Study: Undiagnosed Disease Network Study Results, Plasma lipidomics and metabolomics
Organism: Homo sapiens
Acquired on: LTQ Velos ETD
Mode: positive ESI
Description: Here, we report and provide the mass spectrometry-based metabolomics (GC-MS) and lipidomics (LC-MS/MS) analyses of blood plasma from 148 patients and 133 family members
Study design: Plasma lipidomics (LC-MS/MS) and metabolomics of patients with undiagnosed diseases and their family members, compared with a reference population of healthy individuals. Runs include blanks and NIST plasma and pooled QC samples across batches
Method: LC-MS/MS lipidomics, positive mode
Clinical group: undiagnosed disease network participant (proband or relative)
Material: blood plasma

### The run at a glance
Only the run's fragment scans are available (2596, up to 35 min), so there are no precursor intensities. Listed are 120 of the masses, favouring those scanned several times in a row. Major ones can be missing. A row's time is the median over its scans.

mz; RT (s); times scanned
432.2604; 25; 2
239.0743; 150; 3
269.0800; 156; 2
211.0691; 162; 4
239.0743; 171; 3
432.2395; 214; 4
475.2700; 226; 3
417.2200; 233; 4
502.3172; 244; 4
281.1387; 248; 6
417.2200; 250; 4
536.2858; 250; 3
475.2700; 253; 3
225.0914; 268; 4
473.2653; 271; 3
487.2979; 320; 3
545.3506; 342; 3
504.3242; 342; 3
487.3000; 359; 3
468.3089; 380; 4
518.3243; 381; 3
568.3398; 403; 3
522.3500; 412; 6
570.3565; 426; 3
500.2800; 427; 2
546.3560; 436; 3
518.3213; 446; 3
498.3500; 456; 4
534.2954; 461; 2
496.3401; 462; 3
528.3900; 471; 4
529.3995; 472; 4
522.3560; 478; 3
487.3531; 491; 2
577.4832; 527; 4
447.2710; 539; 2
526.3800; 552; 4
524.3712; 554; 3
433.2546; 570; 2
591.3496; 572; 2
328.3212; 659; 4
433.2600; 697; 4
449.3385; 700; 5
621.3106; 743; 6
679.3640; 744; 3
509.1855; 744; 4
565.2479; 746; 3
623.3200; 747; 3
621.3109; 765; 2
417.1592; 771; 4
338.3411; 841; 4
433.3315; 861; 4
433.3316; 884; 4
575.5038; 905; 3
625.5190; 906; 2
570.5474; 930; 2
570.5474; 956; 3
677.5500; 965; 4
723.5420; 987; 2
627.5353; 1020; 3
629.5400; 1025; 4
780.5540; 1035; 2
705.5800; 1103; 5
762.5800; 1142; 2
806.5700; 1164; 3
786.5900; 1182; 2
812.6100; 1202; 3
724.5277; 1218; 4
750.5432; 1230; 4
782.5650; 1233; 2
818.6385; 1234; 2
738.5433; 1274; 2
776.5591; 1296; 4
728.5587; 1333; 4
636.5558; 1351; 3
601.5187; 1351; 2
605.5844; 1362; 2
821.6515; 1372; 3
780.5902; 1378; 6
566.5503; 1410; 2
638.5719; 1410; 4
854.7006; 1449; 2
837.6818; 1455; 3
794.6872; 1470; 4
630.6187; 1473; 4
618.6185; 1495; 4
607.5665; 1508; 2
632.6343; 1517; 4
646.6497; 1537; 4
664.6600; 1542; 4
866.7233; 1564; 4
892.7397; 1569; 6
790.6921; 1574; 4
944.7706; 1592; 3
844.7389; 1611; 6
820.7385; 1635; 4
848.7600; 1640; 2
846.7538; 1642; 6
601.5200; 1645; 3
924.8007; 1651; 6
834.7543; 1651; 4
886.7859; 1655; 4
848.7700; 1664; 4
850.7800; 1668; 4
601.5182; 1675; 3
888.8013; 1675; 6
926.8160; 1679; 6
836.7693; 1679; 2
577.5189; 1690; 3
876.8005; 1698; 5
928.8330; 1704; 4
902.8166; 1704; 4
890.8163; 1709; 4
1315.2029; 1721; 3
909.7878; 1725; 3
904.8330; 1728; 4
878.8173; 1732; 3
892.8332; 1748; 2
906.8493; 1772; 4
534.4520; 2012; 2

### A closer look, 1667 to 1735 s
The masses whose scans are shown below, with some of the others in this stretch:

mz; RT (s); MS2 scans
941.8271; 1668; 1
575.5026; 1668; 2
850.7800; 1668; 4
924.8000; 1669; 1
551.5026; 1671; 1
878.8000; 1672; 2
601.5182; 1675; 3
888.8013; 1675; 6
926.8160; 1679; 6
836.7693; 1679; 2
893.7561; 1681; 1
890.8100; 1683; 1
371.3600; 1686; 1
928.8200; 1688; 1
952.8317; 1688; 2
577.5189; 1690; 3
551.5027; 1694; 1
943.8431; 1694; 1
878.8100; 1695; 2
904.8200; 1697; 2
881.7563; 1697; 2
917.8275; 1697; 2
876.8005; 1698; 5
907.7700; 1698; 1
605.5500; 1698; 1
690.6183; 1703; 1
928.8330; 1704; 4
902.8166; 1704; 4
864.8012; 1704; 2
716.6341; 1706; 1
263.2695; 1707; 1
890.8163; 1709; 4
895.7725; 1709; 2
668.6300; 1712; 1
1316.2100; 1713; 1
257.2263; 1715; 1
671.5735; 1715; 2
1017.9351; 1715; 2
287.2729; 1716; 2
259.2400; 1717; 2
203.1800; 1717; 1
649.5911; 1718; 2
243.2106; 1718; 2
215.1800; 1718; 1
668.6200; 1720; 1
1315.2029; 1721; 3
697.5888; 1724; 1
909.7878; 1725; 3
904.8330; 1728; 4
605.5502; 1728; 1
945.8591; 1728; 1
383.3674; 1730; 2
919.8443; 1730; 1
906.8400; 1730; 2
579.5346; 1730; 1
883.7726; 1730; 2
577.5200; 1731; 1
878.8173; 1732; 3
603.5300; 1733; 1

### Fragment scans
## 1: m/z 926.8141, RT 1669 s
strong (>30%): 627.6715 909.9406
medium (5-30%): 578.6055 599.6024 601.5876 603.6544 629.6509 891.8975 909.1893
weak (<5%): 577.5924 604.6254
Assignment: Tentative composition C59H108NO6+. A better scan would help confirm this. Much of the strong signal is not assigned to this ion.

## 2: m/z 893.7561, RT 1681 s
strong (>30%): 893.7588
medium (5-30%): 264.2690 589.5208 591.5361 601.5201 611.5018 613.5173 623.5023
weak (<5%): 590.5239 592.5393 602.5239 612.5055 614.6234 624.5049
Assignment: Composition C56H102NaO6+; not identified further. Likely class: Glycerolipids.
Peak formulas, by exact mass: 893.7588 C56H102NaO6+ (precursor); 623.5023 C39H68NaO4+; 601.5201 C39H69O4+; 591.5361 C38H71O4+; 589.5208 C38H69O4+

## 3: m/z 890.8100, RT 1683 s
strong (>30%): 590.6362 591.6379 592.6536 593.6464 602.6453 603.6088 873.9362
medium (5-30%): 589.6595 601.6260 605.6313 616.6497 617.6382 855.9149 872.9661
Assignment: Tentative composition C56H106NO6+. What was isolated is the M+2 isotope of that ion.

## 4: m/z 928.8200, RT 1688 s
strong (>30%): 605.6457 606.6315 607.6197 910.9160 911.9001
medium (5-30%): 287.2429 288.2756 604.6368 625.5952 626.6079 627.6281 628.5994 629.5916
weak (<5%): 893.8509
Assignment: Composition C59H108NO6+; not identified further. Likely class: Glycerolipids. What was isolated is the M+2 isotope of that ion.

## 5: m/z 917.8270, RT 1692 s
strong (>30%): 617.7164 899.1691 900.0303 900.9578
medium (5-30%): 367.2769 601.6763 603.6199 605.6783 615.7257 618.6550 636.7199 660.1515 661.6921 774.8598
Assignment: Tentative composition C57H109N2O6+. A better scan would help confirm this.

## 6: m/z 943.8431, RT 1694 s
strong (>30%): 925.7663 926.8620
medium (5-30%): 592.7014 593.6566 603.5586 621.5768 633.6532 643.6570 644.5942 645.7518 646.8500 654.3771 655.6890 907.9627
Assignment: Tentative composition C59H111N2O6+. This ion alone may not settle the call.

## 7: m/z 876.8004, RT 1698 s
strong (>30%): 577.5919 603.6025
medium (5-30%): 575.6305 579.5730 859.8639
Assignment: Likely formula C55H102O6 ([M+NH4]+, ion C55H106NO6+). Likely class: Glycerolipids. A better scan would help confirm this.
Peak formulas, by exact mass: 579.5730 C38H75O3+; 577.5919 C39H77O2+

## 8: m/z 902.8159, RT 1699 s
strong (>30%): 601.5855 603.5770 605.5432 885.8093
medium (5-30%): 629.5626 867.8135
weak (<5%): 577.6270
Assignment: Composition C57H108NO6+; not identified further. A better scan would help confirm this.

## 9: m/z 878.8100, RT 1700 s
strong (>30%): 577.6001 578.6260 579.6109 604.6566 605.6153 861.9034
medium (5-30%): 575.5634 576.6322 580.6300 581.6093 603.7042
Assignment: Tentative composition C55H106NO6+. What was isolated is the M+2 isotope of that ion.

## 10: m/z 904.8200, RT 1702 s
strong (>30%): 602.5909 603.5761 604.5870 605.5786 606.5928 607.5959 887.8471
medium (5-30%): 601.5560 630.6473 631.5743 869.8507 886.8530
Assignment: Tentative composition C57H108NO6+. What was isolated is the M+2 isotope of that ion.

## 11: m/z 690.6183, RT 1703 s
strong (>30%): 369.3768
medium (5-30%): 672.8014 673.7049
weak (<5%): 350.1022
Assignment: Tentative composition C47H80NO2+. A better scan would help confirm this. Much of the strong signal is not assigned to this ion.

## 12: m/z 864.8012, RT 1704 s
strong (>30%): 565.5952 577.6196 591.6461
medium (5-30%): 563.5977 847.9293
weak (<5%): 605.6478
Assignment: Composition C54H106NO6+; not identified further. A better scan would help confirm this.

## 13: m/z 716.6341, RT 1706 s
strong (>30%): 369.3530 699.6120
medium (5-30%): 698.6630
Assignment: CE 22:5, C49H78O2, [M+NH4]+; cholesteryl ester by its class-specific fragments.
Peak formulas, by exact mass: 369.3530 C27H45+

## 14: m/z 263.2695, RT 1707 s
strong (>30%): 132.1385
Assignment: Tentative composition C14H35N2O2+.
Peak formulas, by exact mass: 132.1385 C7H18NO+

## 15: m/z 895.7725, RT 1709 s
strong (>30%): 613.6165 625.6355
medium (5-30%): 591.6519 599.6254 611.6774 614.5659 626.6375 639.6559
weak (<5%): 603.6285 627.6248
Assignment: Composition C56H104NaO6+; not identified further. A better scan would help confirm this.

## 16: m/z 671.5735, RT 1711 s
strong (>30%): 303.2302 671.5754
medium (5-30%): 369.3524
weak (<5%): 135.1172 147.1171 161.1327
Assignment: [M+Na]+ of CE 18:2, C45H76O2; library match, given at the level the spectrum supports. Class: cholesteryl ester.
Peak formulas, by exact mass: 671.5754 C45H76NaO2+ (precursor); 369.3524 C27H45+; 303.2302 C18H32NaO2+; 161.1327 C12H17+

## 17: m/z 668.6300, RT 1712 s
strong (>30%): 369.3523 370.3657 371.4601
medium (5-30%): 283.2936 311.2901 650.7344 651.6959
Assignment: Tentative composition C45H82NO2+. A better scan would help confirm this.

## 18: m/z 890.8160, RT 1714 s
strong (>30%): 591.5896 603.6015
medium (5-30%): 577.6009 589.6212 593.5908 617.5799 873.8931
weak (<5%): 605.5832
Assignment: Tentative composition C56H108NO6+. A better scan would help confirm this.

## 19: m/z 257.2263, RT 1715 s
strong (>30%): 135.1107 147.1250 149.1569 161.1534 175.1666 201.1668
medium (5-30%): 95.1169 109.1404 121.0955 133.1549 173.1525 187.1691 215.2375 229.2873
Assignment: Composition C19H29+; not identified further. A better scan would help confirm this. Much of the strong signal is not assigned to this ion.

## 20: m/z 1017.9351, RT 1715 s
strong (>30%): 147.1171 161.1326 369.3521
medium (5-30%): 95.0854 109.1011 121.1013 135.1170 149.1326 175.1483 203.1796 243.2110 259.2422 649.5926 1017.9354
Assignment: Low-mass fragments fit 161.1326 C12H17+, 149.1326 C11H17+, 147.1171 C11H15+, 135.1170 C10H15+, 121.1013 C9H13+, 109.1011 C8H13+, 95.0854 C7H11+.

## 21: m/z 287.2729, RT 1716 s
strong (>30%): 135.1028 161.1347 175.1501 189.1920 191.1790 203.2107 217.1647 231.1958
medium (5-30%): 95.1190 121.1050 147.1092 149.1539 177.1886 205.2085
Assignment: Composition C21H35+; not identified further. A better scan would help confirm this. Much of the strong signal is not assigned to this ion.

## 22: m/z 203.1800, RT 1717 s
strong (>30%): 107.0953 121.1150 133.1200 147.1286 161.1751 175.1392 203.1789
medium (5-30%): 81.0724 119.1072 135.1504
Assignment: Tentative composition C15H23+. A better scan would help confirm this. Much of the strong signal is not assigned to this ion.

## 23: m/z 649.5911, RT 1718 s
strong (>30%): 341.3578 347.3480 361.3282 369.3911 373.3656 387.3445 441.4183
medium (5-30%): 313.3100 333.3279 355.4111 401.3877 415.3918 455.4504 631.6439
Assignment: Comes out with scan 16, and the two masses fit one molecule, C45H76O2, as [M+Na]+ there and [M+H]+ here. So this ion is probably C45H77O2+.

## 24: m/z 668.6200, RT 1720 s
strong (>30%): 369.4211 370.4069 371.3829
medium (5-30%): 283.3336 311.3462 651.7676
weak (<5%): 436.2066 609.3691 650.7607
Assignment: Tentative composition C41H82NO5+. A better scan would help confirm this.

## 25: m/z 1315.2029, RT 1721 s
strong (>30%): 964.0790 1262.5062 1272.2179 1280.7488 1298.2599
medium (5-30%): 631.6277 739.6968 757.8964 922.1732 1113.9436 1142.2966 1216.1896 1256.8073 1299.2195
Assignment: Composition C90H156NO4+; not identified further. This ion alone may not settle the call. Much of the strong signal is not assigned to this ion.

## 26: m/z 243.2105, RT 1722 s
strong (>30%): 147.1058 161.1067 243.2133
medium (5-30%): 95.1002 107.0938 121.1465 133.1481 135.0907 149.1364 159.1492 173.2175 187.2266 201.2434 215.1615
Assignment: Unassigned.

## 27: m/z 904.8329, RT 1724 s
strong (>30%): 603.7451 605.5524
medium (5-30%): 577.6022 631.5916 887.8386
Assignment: Composition C57H110NO6+; not identified further. Likely class: Glycerolipids.
Peak formulas, by exact mass: 631.5916 C41H77NO3+•; 605.5524 C39H73O4+

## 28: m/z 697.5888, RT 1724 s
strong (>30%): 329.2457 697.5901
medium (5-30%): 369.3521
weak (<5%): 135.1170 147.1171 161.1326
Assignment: A weak lead: CE 20:3, C47H78O2, [M+Na]+.
Peak formulas, by exact mass: 697.5901 C47H78NaO2+ (precursor); 369.3521 C27H45+; 329.2457 C20H34NaO2+; 161.1326 C12H17+; 147.1171 C11H15+

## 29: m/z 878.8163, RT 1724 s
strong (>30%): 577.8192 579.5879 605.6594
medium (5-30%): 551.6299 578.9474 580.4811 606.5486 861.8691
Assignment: Composition C55H108NO6+; not identified further. A better scan would help confirm this.

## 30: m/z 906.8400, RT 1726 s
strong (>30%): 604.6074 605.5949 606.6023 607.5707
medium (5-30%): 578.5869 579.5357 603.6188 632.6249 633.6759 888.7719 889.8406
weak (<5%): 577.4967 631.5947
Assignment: Composition C57H110NO6+; not identified further. What was isolated is the M+2 isotope of that ion.

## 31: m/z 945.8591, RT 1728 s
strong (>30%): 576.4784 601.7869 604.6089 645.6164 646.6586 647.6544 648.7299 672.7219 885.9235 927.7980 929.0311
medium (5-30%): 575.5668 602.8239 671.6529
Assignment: Tentative composition C59H113N2O6+. This ion alone may not settle the call.

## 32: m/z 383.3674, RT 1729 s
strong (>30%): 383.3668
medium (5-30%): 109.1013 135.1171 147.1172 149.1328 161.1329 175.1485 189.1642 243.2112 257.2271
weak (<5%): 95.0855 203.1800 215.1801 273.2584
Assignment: Composition C28H47+; not identified further. Likely class: Steroids and steroid derivatives.
Peak formulas, by exact mass: 383.3668 C28H47+ (precursor); 273.2584 C20H33+; 257.2271 C19H29+; 243.2112 C18H27+; 215.1801 C16H23+; 203.1800 C15H23+; 189.1642 C14H21+; 175.1485 C13H19+; 161.1329 C12H17+; 149.1328 C11H17+; 147.1172 C11H15+; 135.1171 C10H15+; 109.1013 C8H13+; 95.0855 C7H11+

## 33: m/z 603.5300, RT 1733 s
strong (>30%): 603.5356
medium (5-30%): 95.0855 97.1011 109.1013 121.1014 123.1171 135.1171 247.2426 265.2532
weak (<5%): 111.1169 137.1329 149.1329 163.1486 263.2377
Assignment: Low-mass fragments fit 163.1486 C12H19+, 149.1329 C11H17+, 137.1329 C10H17+, 135.1171 C10H15+, 123.1171 C9H15+, 121.1014 C9H13+, 111.1169 C8H15+, 109.1013 C8H13+, 97.1011 C7H13+, 95.0855 C7H11+.

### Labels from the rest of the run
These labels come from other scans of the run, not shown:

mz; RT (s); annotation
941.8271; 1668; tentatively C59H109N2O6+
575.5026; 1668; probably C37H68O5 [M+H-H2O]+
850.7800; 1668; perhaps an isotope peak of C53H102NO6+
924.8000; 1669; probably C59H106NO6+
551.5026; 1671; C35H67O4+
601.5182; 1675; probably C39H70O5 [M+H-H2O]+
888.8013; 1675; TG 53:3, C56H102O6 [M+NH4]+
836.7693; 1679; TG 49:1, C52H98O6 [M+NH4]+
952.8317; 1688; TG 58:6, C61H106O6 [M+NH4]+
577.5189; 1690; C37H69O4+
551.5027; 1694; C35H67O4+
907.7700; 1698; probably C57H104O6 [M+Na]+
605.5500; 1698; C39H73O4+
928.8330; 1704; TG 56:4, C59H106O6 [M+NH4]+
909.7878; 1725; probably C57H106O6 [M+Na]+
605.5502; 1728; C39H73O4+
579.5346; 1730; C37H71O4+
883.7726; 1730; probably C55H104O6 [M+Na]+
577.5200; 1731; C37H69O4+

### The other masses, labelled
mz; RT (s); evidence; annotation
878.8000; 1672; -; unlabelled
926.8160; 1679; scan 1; tentatively C59H108NO6+ (the spectrum may be mixed)
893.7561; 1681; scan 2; C56H102NaO6+
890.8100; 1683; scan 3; perhaps an isotope peak of C56H106NO6+
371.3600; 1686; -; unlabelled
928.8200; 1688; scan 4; perhaps an isotope peak of C59H108NO6+
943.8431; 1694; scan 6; tentatively C59H111N2O6+
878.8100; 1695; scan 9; perhaps an isotope peak of C55H106NO6+
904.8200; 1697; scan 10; perhaps an isotope peak of C57H108NO6+
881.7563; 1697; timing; probably [M+Na]+ of the molecule that gives 876.8005 (C55H102O6)
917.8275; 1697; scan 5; tentatively C57H109N2O6+
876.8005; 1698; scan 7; probably C55H102O6 [M+NH4]+
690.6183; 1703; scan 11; tentatively C47H80NO2+ (the spectrum may be mixed)
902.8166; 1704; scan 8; probably C57H108NO6+
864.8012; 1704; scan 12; probably C54H106NO6+
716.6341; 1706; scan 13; CE 22:5, C49H78O2 [M+NH4]+
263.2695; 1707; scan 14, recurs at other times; tentatively C14H35N2O2+ (perhaps background, or a peak's tail)
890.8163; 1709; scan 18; tentatively C56H108NO6+
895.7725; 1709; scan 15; probably C56H104NaO6+
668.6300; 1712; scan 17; tentatively C45H82NO2+
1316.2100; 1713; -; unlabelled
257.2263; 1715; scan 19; probably C19H29+ (the spectrum may be mixed)
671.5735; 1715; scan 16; putatively CE 18:2, C45H76O2 [M+Na]+
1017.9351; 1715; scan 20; unlabelled
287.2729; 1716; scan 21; probably C21H35+ (the spectrum may be mixed)
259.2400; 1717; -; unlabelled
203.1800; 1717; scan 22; tentatively C15H23+ (the spectrum may be mixed)
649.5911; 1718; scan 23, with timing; probably [M+H]+ of the molecule that gives 671.5735 (putatively CE 18:2)
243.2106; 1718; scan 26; unlabelled
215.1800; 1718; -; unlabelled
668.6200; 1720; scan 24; tentatively C41H82NO5+
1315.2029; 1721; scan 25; probably C90H156NO4+ (the spectrum may be mixed)
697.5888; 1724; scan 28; tentatively CE 20:3, C47H78O2 [M+Na]+
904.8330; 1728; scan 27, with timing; probably [M+NH4]+ of the molecule that gives 909.7878 (C57H106O6)
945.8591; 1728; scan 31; tentatively C59H113N2O6+
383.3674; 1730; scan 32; C28H47+
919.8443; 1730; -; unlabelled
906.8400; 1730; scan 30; perhaps an isotope peak of C57H110NO6+
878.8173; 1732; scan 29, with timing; probably [M+NH4]+ of the molecule that gives 883.7726 (C55H104O6)
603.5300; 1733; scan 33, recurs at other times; unlabelled (perhaps background, or a peak's tail)

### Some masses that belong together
- At 1698 s, 2 masses probably come from one molecule, C55H102O6: 876.8005 [M+NH4]+ and 881.7563 [M+Na]+.
- At 1715 s, 2 masses probably come from one molecule, putatively CE 18:2 (C45H76O2): 671.5735 [M+Na]+ and 649.5911 [M+H]+.
- At 1725 s, 2 masses probably come from one molecule, C57H106O6: 909.7878 [M+Na]+ and 904.8330 [M+NH4]+.
- At 1730 s, 2 masses probably come from one molecule, C55H104O6: 883.7726 [M+Na]+ and 878.8173 [M+NH4]+.